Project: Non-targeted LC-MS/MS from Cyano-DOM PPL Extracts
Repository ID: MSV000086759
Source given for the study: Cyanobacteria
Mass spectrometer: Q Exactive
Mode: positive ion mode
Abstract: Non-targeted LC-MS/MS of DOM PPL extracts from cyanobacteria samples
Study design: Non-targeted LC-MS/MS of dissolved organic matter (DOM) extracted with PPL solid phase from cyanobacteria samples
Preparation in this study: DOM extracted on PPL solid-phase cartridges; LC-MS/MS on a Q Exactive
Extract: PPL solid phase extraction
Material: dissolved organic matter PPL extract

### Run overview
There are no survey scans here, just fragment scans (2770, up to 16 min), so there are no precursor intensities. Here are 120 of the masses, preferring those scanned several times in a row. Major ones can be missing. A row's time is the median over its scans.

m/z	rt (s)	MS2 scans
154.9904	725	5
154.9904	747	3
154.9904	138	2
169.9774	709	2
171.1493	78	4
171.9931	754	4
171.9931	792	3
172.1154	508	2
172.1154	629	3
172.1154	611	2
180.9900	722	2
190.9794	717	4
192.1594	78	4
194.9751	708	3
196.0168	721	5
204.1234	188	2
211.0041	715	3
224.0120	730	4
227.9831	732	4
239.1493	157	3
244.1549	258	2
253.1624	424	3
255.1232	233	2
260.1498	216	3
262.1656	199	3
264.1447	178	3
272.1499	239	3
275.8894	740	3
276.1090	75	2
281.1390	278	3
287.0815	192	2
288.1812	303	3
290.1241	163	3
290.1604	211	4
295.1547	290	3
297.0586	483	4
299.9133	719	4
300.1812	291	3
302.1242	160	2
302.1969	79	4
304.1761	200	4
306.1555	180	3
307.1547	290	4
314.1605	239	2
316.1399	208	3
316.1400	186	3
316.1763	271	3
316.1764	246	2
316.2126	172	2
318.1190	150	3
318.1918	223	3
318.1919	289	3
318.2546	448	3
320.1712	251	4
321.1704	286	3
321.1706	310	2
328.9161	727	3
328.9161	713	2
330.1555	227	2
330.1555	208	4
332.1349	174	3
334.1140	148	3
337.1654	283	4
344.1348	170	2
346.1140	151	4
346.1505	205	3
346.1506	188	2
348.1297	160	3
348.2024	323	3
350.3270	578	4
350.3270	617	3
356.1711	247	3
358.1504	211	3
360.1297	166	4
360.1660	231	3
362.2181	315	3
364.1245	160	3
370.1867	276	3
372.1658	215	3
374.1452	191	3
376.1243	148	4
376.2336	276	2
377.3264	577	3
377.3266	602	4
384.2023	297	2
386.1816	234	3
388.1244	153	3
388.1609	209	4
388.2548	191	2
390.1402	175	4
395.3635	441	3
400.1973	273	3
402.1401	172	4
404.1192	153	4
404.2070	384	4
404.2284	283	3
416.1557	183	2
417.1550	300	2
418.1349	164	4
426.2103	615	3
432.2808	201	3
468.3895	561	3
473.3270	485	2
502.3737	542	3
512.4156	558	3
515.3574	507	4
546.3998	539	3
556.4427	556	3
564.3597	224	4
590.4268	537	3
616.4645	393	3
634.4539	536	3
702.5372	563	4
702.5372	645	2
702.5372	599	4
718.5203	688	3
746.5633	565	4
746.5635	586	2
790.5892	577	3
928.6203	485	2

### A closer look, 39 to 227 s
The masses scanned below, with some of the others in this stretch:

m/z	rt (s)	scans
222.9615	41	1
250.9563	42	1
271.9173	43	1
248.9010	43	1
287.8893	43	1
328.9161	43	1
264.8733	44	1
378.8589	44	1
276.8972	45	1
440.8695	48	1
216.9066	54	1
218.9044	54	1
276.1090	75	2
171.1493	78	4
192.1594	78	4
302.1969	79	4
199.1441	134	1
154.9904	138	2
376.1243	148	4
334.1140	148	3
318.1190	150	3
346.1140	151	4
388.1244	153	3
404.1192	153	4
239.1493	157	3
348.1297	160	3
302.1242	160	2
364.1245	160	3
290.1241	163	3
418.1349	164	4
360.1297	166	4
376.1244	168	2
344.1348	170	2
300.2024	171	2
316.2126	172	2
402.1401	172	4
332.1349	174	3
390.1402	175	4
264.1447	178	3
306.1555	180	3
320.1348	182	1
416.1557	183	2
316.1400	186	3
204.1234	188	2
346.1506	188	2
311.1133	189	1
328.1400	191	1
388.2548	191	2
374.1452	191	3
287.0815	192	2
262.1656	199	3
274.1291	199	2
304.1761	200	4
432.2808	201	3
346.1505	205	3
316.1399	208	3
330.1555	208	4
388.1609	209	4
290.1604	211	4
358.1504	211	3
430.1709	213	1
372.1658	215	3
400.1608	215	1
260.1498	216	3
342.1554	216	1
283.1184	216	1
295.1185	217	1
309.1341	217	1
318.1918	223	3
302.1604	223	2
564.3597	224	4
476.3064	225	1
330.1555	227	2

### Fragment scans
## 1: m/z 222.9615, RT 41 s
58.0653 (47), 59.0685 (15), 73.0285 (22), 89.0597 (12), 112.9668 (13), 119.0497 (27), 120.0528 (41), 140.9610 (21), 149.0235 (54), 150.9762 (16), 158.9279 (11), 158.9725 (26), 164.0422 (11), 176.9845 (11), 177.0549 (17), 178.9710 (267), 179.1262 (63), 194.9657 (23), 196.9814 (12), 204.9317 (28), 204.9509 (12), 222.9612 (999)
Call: Likely inorganic or metal-containing ion. A better scan would help confirm this. (p = 0.77)

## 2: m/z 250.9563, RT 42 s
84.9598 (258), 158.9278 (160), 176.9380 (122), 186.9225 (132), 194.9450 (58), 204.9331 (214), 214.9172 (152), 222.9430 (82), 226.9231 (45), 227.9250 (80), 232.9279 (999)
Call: Likely inorganic or metal-containing ion. (p = 0.80)

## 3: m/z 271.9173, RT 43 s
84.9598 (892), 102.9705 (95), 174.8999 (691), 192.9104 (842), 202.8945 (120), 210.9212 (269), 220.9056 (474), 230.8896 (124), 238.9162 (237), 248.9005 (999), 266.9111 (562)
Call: Likely inorganic or metal-containing ion. (p = 0.80)

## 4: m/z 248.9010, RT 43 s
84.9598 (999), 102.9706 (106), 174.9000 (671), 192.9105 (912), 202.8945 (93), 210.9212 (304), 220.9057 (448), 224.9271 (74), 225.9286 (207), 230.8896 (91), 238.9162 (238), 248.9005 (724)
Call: Likely inorganic or metal-containing ion. (p = 0.80)

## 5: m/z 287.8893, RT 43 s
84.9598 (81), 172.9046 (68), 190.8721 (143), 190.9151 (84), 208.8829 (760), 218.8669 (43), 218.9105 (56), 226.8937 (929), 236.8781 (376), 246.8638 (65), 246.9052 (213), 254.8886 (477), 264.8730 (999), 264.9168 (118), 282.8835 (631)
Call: Likely inorganic or metal-containing ion. (p = 0.80)

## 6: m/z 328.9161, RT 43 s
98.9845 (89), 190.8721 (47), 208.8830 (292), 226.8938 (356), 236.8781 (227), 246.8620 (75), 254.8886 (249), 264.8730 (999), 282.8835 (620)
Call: Likely inorganic or metal-containing ion. (p = 0.80)

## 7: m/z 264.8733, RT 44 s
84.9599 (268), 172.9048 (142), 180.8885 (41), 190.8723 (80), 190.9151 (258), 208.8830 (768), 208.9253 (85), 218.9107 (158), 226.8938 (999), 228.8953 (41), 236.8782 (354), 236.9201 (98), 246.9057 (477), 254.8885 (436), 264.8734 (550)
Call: Likely inorganic or metal-containing ion. (p = 0.80)

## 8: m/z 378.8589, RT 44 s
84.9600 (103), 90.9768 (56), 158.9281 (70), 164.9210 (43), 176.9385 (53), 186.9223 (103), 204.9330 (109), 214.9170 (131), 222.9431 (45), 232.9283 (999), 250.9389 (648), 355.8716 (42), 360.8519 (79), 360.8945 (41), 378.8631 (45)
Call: Likely inorganic or metal-containing ion. (p = 0.80)

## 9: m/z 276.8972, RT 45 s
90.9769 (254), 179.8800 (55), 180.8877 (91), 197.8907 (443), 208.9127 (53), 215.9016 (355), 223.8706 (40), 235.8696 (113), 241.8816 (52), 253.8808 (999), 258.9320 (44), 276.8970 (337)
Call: Likely inorganic or metal-containing ion. (p = 0.80)

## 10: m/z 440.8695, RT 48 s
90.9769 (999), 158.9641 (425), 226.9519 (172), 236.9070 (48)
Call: Likely inorganic or metal-containing ion. (p = 0.80)

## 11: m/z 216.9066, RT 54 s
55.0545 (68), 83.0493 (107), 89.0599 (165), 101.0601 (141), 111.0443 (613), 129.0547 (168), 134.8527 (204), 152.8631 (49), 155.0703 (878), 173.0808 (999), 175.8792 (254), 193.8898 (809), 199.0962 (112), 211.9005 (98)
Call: Unknown.

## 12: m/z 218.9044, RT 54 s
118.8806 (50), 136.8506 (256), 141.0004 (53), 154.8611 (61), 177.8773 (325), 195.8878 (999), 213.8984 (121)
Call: Likely inorganic or metal-containing ion. (p = 0.80)

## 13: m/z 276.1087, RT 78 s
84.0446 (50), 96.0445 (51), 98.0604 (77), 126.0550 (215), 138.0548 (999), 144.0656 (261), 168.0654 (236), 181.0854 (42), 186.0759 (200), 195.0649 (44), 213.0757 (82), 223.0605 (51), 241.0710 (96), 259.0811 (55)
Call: [M+H-H2O]+ of C11H19NO8, probably N-Acetylmuramic Acid, CC(=O)NC1C(O)OC(CO)C(O)C1OC(C)C(=O)O. (p = 0.75). Likely class: Organooxygen compounds.
Possible structures (probability): N-Acetylmuramic Acid, CC(=O)NC1C(O)OC(CO)C(O)C1OC(C)C(=O)O as [M+H-H2O]+ (75%); CC(O)=NC1C2OCC(O2)C(O)C1OC(C)C(=O)O as [M+H]+ (13%); none of these (12%)
Fragment ions: 259.0811 C11H15O7+ loss of NH3; 241.0710 C11H13O6+ loss of H2O + NH3; 223.0605 C11H11O5+ loss of 2 H2O + NH3; 213.0757 C10H13O5+ loss of CH5NO2; 195.0649 C10H11O4+; 186.0759 C8H12NO4+ loss of C3H6O3; 181.0854 C10H13O3+ loss of CH5NO4; 168.0654 C8H10NO3+; 144.0656 C6H10NO3+; 138.0548 C7H8NO2+; 126.0550 C6H8NO2+; 98.0604 C5H8NO+; 96.0445 C5H6NO+; 84.0446 C4H6NO+

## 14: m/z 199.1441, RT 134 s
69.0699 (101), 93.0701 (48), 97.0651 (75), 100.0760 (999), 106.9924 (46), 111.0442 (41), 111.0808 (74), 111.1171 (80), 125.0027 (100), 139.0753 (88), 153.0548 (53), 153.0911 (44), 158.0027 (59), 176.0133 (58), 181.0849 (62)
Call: Best ion formula, uncertain: C10H19N2O2+. (p = 0.86).
Fragment ions: 153.0911 C9H13O2+ loss of CH6N2; 139.0753 C8H11O2+ loss of C2H8N2; 111.1171 C8H15+ loss of C2H4N2O2; 111.0808 C7H11O+ loss of C3H8N2O; 111.0442 C6H7O2+ loss of C4H12N2; 100.0760 C5H10NO+ loss of C5H9NO; 97.0651 C6H9O+; 93.0701 C7H9+; 69.0699 C5H9+

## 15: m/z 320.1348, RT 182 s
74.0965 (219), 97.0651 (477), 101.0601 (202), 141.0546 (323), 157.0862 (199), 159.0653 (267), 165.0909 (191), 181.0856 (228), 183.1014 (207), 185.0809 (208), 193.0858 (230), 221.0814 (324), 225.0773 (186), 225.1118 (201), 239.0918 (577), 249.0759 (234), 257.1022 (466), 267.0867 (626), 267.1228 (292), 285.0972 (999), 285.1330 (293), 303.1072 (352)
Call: The ion is C13H22NO8+. (p = 0.97).
Fragment ions: 303.1072 C13H19O8+ loss of NH3; 285.0972 C13H17O7+ loss of H2O + NH3; 267.0867 C13H15O6+ loss of 2 H2O + NH3; 257.1022 C12H17O6+ loss of CH5NO2; 249.0759 C13H13O5+; 239.0918 C12H15O5+; 225.1118 C12H17O4+ loss of CH5NO4; 225.0773 C11H13O5+; 221.0814 C12H13O4+; 193.0858 C11H13O3+; 185.0809 C9H13O4+; 183.1014 C10H15O3+; 181.0856 C10H13O3+; 165.0909 C10H13O2+; 159.0653 C7H11O4+; 157.0862 C8H13O3+; 141.0546 C7H9O3+; 101.0601 C5H9O2+; 97.0651 C6H9O+

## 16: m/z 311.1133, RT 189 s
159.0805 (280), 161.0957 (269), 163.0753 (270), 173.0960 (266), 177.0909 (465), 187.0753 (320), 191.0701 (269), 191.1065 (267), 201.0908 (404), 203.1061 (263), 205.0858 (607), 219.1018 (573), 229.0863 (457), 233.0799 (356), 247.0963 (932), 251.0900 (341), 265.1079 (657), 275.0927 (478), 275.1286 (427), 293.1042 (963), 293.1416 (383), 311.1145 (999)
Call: The ion is C15H19O7+. (p = 1.00).
Fragment ions: 311.1145 C15H19O7+ (precursor); 293.1042 C15H17O6+ loss of H2O; 275.0927 C15H15O5+ loss of 2 H2O; 265.1079 C14H17O5+ loss of CH2O2; 251.0900 C13H15O5+ loss of C2H4O2; 247.0963 C14H15O4+ loss of CH2O2 + H2O; 233.0799 C13H13O4+ loss of C2H6O3; 229.0863 C14H13O3+; 219.1018 C13H15O3+ loss of C2H4O4; 205.0858 C12H13O3+; 203.1061 C13H15O2+; 201.0908 C13H13O2+; 191.1065 C12H15O2+; 191.0701 C11H11O3+; 187.0753 C12H11O2+; 177.0909 C11H13O2+; 173.0960 C12H13O+; 163.0753 C10H11O2+; 161.0957 C11H13O+; 159.0805 C11H11O+

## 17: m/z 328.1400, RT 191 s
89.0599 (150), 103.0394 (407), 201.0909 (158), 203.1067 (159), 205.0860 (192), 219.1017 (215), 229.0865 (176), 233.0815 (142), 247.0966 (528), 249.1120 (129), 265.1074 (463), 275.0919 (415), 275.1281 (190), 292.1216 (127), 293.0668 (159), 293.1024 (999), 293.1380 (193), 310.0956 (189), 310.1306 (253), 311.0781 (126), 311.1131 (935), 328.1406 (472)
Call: The ion is C15H22NO7+. (p = 1.00).
Fragment ions: 328.1406 C15H22NO7+ (precursor); 311.1131 C15H19O7+ loss of NH3; 310.1306 C15H20NO6+ loss of H2O; 293.1024 C15H17O6+ loss of H2O + NH3; 275.0919 C15H15O5+ loss of 2 H2O + NH3; 265.1074 C14H17O5+ loss of CH5NO2; 249.1120 C14H17O4+ loss of CH5NO3; 247.0966 C14H15O4+; 233.0815 C13H13O4+; 229.0865 C14H13O3+; 219.1017 C13H15O3+; 205.0860 C12H13O3+; 203.1067 C13H15O2+; 201.0909 C13H13O2+; 103.0394 C4H7O3+; 89.0599 C4H9O2+

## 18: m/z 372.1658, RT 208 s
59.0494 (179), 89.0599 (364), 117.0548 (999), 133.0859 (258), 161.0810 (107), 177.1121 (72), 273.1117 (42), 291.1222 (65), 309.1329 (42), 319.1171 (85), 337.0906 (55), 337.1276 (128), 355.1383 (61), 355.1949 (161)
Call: Likely formula C17H22O8 ([M+NH4]+, ion C17H26NO8+). (p = 0.89).
Fragment ions: 355.1383 C17H23O8+ loss of NH3; 337.1276 C17H21O7+ loss of H2O + NH3; 319.1171 C17H19O6+ loss of 2 H2O + NH3; 309.1329 C16H21O6+ loss of CH5NO2; 291.1222 C16H19O5+; 273.1117 C16H17O4+; 177.1121 C8H17O4+; 161.0810 C7H13O4+; 117.0548 C5H9O3+; 89.0599 C4H9O2+; 59.0494 C3H7O+

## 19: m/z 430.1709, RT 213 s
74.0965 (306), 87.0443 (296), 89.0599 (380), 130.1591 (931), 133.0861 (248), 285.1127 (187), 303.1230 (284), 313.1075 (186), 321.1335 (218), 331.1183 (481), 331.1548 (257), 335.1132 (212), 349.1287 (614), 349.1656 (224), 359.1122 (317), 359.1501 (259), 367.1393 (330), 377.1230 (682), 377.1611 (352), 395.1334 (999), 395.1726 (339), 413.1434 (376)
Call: The ion is C19H28NO10+. (p = 1.00).
Fragment ions: 413.1434 C19H25O10+ loss of NH3; 395.1334 C19H23O9+ loss of H2O + NH3; 377.1230 C19H21O8+ loss of 2 H2O + NH3; 367.1393 C18H23O8+ loss of CH5NO2; 359.1122 C19H19O7+; 349.1287 C18H21O7+; 335.1132 C17H19O7+; 331.1183 C18H19O6+; 321.1335 C17H21O6+; 313.1075 C18H17O5+; 303.1230 C17H19O5+; 285.1127 C17H17O4+; 89.0599 C4H9O2+; 87.0443 C4H7O2+

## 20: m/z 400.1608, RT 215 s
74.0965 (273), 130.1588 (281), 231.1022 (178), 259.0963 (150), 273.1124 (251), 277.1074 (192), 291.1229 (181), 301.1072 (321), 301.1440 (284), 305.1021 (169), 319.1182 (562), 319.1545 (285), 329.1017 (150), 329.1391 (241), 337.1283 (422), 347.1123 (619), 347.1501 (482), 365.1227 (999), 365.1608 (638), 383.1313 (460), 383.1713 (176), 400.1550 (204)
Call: The ion is C18H26NO9+. (p = 1.00).
Fragment ions: 365.1227 C18H21O8+ loss of H2O + NH3; 347.1123 C18H19O7+ loss of 2 H2O + NH3; 337.1283 C17H21O7+ loss of CH5NO2; 329.1017 C18H17O6+; 319.1182 C17H19O6+; 305.1021 C16H17O6+; 301.1072 C17H17O5+; 291.1229 C16H19O5+; 277.1074 C15H17O5+; 273.1124 C16H17O4+; 259.0963 C15H15O4+; 231.1022 C14H15O3+

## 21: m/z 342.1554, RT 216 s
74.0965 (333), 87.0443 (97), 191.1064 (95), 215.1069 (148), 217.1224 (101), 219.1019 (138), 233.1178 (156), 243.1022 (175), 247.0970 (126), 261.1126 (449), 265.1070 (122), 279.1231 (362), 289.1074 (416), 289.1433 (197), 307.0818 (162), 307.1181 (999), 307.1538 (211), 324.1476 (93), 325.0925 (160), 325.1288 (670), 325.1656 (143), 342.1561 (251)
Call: The ion is C16H24NO7+. (p = 1.00).
Fragment ions: 342.1561 C16H24NO7+ (precursor); 325.1288 C16H21O7+ loss of NH3; 307.1181 C16H19O6+ loss of H2O + NH3; 289.1074 C16H17O5+ loss of 2 H2O + NH3; 279.1231 C15H19O5+ loss of CH5NO2; 265.1070 C14H17O5+ loss of C2H7NO2; 261.1126 C15H17O4+; 247.0970 C14H15O4+; 243.1022 C15H15O3+; 233.1178 C14H17O3+; 219.1019 C13H15O3+; 217.1224 C14H17O2+; 215.1069 C14H15O2+; 191.1064 C12H15O2+; 87.0443 C4H7O2+

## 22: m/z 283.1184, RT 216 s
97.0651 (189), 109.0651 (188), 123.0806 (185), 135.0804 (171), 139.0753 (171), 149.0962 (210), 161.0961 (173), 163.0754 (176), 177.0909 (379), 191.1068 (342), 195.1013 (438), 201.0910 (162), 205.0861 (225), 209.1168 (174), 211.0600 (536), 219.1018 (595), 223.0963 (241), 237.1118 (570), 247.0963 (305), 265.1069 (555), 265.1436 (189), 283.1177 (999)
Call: Likely formula C14H18O6 ([M+H]+, ion C14H19O6+). (p = 0.70).
Possible structures for C14H18O6 [M+H]+ (probability): CC1CCC2C(=O)C(=O)OC3OC4(C)CCC1C32OO4 (41%); CC1C(=O)OC2OC3(C)CCC4CC(=O)CC1C42OO3 (3%); none of these (56%)
Fragment ions: 283.1177 C14H19O6+ (precursor); 265.1069 C14H17O5+ loss of H2O; 247.0963 C14H15O4+ loss of 2 H2O; 237.1118 C13H17O4+ loss of CH2O2; 223.0963 C12H15O4+ loss of C2H4O2; 219.1018 C13H15O3+ loss of CH2O2 + H2O; 211.0600 C10H11O5+ loss of C4H8O; 209.1168 C12H17O3+ loss of C2H2O3; 205.0861 C12H13O3+ loss of C2H6O3; 201.0910 C13H13O2+; 195.1013 C11H15O3+ loss of C3H4O3; 191.1068 C12H15O2+ loss of C2H4O4; 177.0909 C11H13O2+; 163.0754 C10H11O2+; 161.0961 C11H13O+; 149.0962 C10H13O+; 139.0753 C8H11O2+; 135.0804 C9H11O+; 123.0806 C8H11O+; 109.0651 C7H9O+; 97.0651 C6H9O+

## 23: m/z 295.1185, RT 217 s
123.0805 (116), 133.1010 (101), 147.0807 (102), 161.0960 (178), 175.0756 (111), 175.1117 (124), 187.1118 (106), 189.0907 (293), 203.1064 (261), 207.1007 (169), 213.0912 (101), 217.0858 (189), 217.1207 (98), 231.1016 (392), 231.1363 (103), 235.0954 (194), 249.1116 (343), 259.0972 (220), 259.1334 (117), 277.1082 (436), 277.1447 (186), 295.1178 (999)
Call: The ion is C15H19O6+. (p = 0.99).
Fragment ions: 295.1178 C15H19O6+ (precursor); 277.1082 C15H17O5+ loss of H2O; 259.0972 C15H15O4+ loss of 2 H2O; 249.1116 C14H17O4+ loss of CH2O2; 235.0954 C13H15O4+ loss of C2H4O2; 231.1016 C14H15O3+ loss of CH2O2 + H2O; 217.0858 C13H13O3+ loss of C2H6O3; 213.0912 C14H13O2+; 207.1007 C12H15O3+ loss of C3H4O3; 203.1064 C13H15O2+ loss of C2H4O4; 189.0907 C12H13O2+; 187.1118 C13H15O+; 175.1117 C12H15O+; 175.0756 C11H11O2+; 161.0960 C11H13O+; 147.0807 C10H11O+; 123.0805 C8H11O+

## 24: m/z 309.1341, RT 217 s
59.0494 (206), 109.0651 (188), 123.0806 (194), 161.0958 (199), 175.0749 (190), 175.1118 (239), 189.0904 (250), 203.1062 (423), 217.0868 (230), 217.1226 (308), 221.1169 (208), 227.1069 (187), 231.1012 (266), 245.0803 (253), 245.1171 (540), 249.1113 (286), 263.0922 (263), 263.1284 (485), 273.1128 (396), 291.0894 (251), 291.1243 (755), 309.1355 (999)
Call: The ion is C16H21O6+. (p = 1.00).
Fragment ions: 309.1355 C16H21O6+ (precursor); 291.1243 C16H19O5+ loss of H2O; 273.1128 C16H17O4+ loss of 2 H2O; 263.1284 C15H19O4+ loss of CH2O2; 263.0922 C14H15O5+ loss of C2H6O; 249.1113 C14H17O4+ loss of C2H4O2; 245.1171 C15H17O3+ loss of CH2O2 + H2O; 245.0803 C14H13O4+; 231.1012 C14H15O3+ loss of C2H6O3; 227.1069 C15H15O2+; 221.1169 C13H17O3+ loss of C3H4O3; 217.1226 C14H17O2+ loss of C2H4O4; 217.0868 C13H13O3+ loss of C3H8O3; 203.1062 C13H15O2+; 189.0904 C12H13O2+; 175.1118 C12H15O+; 175.0749 C11H11O2+; 161.0958 C11H13O+; 123.0806 C8H11O+; 109.0651 C7H9O+; 59.0494 C3H7O+

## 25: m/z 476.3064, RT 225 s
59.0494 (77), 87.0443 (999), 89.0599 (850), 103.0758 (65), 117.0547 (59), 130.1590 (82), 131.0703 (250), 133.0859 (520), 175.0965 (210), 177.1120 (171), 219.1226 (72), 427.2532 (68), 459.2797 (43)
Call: [M+NH4]+ of C20H42O11; best candidate, uncertain: decaethylene glycol, OCCOCCOCCOCCOCCOCCOCCOCCOCCOCCO. (p = 0.70). Likely class: Organooxygen compounds.
Possible structures for C20H42O11 [M+NH4]+ (probability): decaethylene glycol, OCCOCCOCCOCCOCCOCCOCCOCCOCCOCCO (70%); COC(COCCOCCOCCOCCOCCOCCOCCOCCO)OC (3%); none of these (27%)
Fragment ions: 459.2797 C20H43O11+ loss of NH3; 427.2532 C19H39O10+; 219.1226 C10H19O5+; 177.1120 C8H17O4+; 175.0965 C8H15O4+; 131.0703 C6H11O3+; 117.0547 C5H9O3+; 103.0758 C5H11O2+; 89.0599 C4H9O2+; 87.0443 C4H7O2+; 59.0494 C3H7O+

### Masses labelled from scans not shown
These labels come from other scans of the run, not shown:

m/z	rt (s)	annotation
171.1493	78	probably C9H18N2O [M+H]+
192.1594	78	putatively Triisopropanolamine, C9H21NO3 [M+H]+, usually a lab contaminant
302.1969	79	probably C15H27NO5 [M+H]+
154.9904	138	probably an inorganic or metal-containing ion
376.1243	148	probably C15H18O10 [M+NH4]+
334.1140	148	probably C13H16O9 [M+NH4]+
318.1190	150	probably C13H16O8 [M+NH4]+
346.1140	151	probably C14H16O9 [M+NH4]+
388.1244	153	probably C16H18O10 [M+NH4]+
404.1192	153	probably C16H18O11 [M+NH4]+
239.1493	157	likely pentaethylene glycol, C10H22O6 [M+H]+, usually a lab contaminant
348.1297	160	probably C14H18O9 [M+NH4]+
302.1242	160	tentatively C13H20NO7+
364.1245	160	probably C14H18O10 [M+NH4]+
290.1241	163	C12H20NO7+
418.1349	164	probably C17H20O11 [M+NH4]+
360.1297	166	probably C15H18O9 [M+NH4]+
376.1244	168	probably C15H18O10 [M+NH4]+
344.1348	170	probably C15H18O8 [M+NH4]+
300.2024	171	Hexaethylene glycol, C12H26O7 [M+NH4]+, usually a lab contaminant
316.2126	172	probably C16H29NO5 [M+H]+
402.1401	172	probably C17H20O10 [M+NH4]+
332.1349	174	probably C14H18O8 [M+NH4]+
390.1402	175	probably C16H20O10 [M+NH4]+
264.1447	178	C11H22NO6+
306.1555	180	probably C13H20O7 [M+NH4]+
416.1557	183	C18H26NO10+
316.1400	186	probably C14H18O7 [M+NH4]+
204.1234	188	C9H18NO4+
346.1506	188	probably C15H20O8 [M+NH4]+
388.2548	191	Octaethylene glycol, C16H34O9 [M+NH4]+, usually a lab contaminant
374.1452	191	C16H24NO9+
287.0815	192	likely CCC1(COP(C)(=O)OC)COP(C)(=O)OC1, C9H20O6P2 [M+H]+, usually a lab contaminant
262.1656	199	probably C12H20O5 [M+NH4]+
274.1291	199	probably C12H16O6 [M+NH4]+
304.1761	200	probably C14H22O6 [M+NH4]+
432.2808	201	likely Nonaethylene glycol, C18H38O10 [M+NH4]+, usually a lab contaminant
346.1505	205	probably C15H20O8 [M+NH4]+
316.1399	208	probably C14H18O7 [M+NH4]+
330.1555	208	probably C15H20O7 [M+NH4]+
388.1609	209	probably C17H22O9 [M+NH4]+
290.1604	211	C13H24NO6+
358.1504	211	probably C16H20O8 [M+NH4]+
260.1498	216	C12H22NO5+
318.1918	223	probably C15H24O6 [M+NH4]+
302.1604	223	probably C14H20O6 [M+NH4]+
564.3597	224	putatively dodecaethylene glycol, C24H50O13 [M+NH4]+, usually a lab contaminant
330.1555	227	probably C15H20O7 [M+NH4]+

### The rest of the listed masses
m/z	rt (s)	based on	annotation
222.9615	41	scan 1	probably an inorganic or metal-containing ion
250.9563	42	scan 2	probably an inorganic or metal-containing ion
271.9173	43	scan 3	probably an inorganic or metal-containing ion
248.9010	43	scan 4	probably an inorganic or metal-containing ion
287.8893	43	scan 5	probably an inorganic or metal-containing ion
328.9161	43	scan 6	probably an inorganic or metal-containing ion
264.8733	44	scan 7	probably an inorganic or metal-containing ion
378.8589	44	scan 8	probably an inorganic or metal-containing ion
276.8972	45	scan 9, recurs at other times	probably an inorganic or metal-containing ion (perhaps background, or a peak's tail)
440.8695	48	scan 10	probably an inorganic or metal-containing ion
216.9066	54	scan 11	unknown
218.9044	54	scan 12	probably an inorganic or metal-containing ion
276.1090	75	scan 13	likely N-Acetylmuramic Acid, C11H19NO8 [M+H-H2O]+
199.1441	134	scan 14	tentatively C10H19N2O2+
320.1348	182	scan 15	C13H22NO8+
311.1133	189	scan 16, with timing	probably [M+H-H2O]+ of the molecule that gives 346.1506 (C15H20O8)
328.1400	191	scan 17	C15H22NO7+
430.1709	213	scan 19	C19H28NO10+
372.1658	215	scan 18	probably C17H22O8 [M+NH4]+
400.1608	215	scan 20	C18H26NO9+
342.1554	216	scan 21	C16H24NO7+
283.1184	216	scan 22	probably C14H18O6 [M+H]+
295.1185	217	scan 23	C15H19O6+
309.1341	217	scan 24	C16H21O6+
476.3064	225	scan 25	tentatively decaethylene glycol, C20H42O11 [M+NH4]+, usually a lab contaminant

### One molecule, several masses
- At 188 s, 2 masses probably come from one molecule, C15H20O8: 346.1506 [M+NH4]+ and 311.1133 [M+H-H2O]+.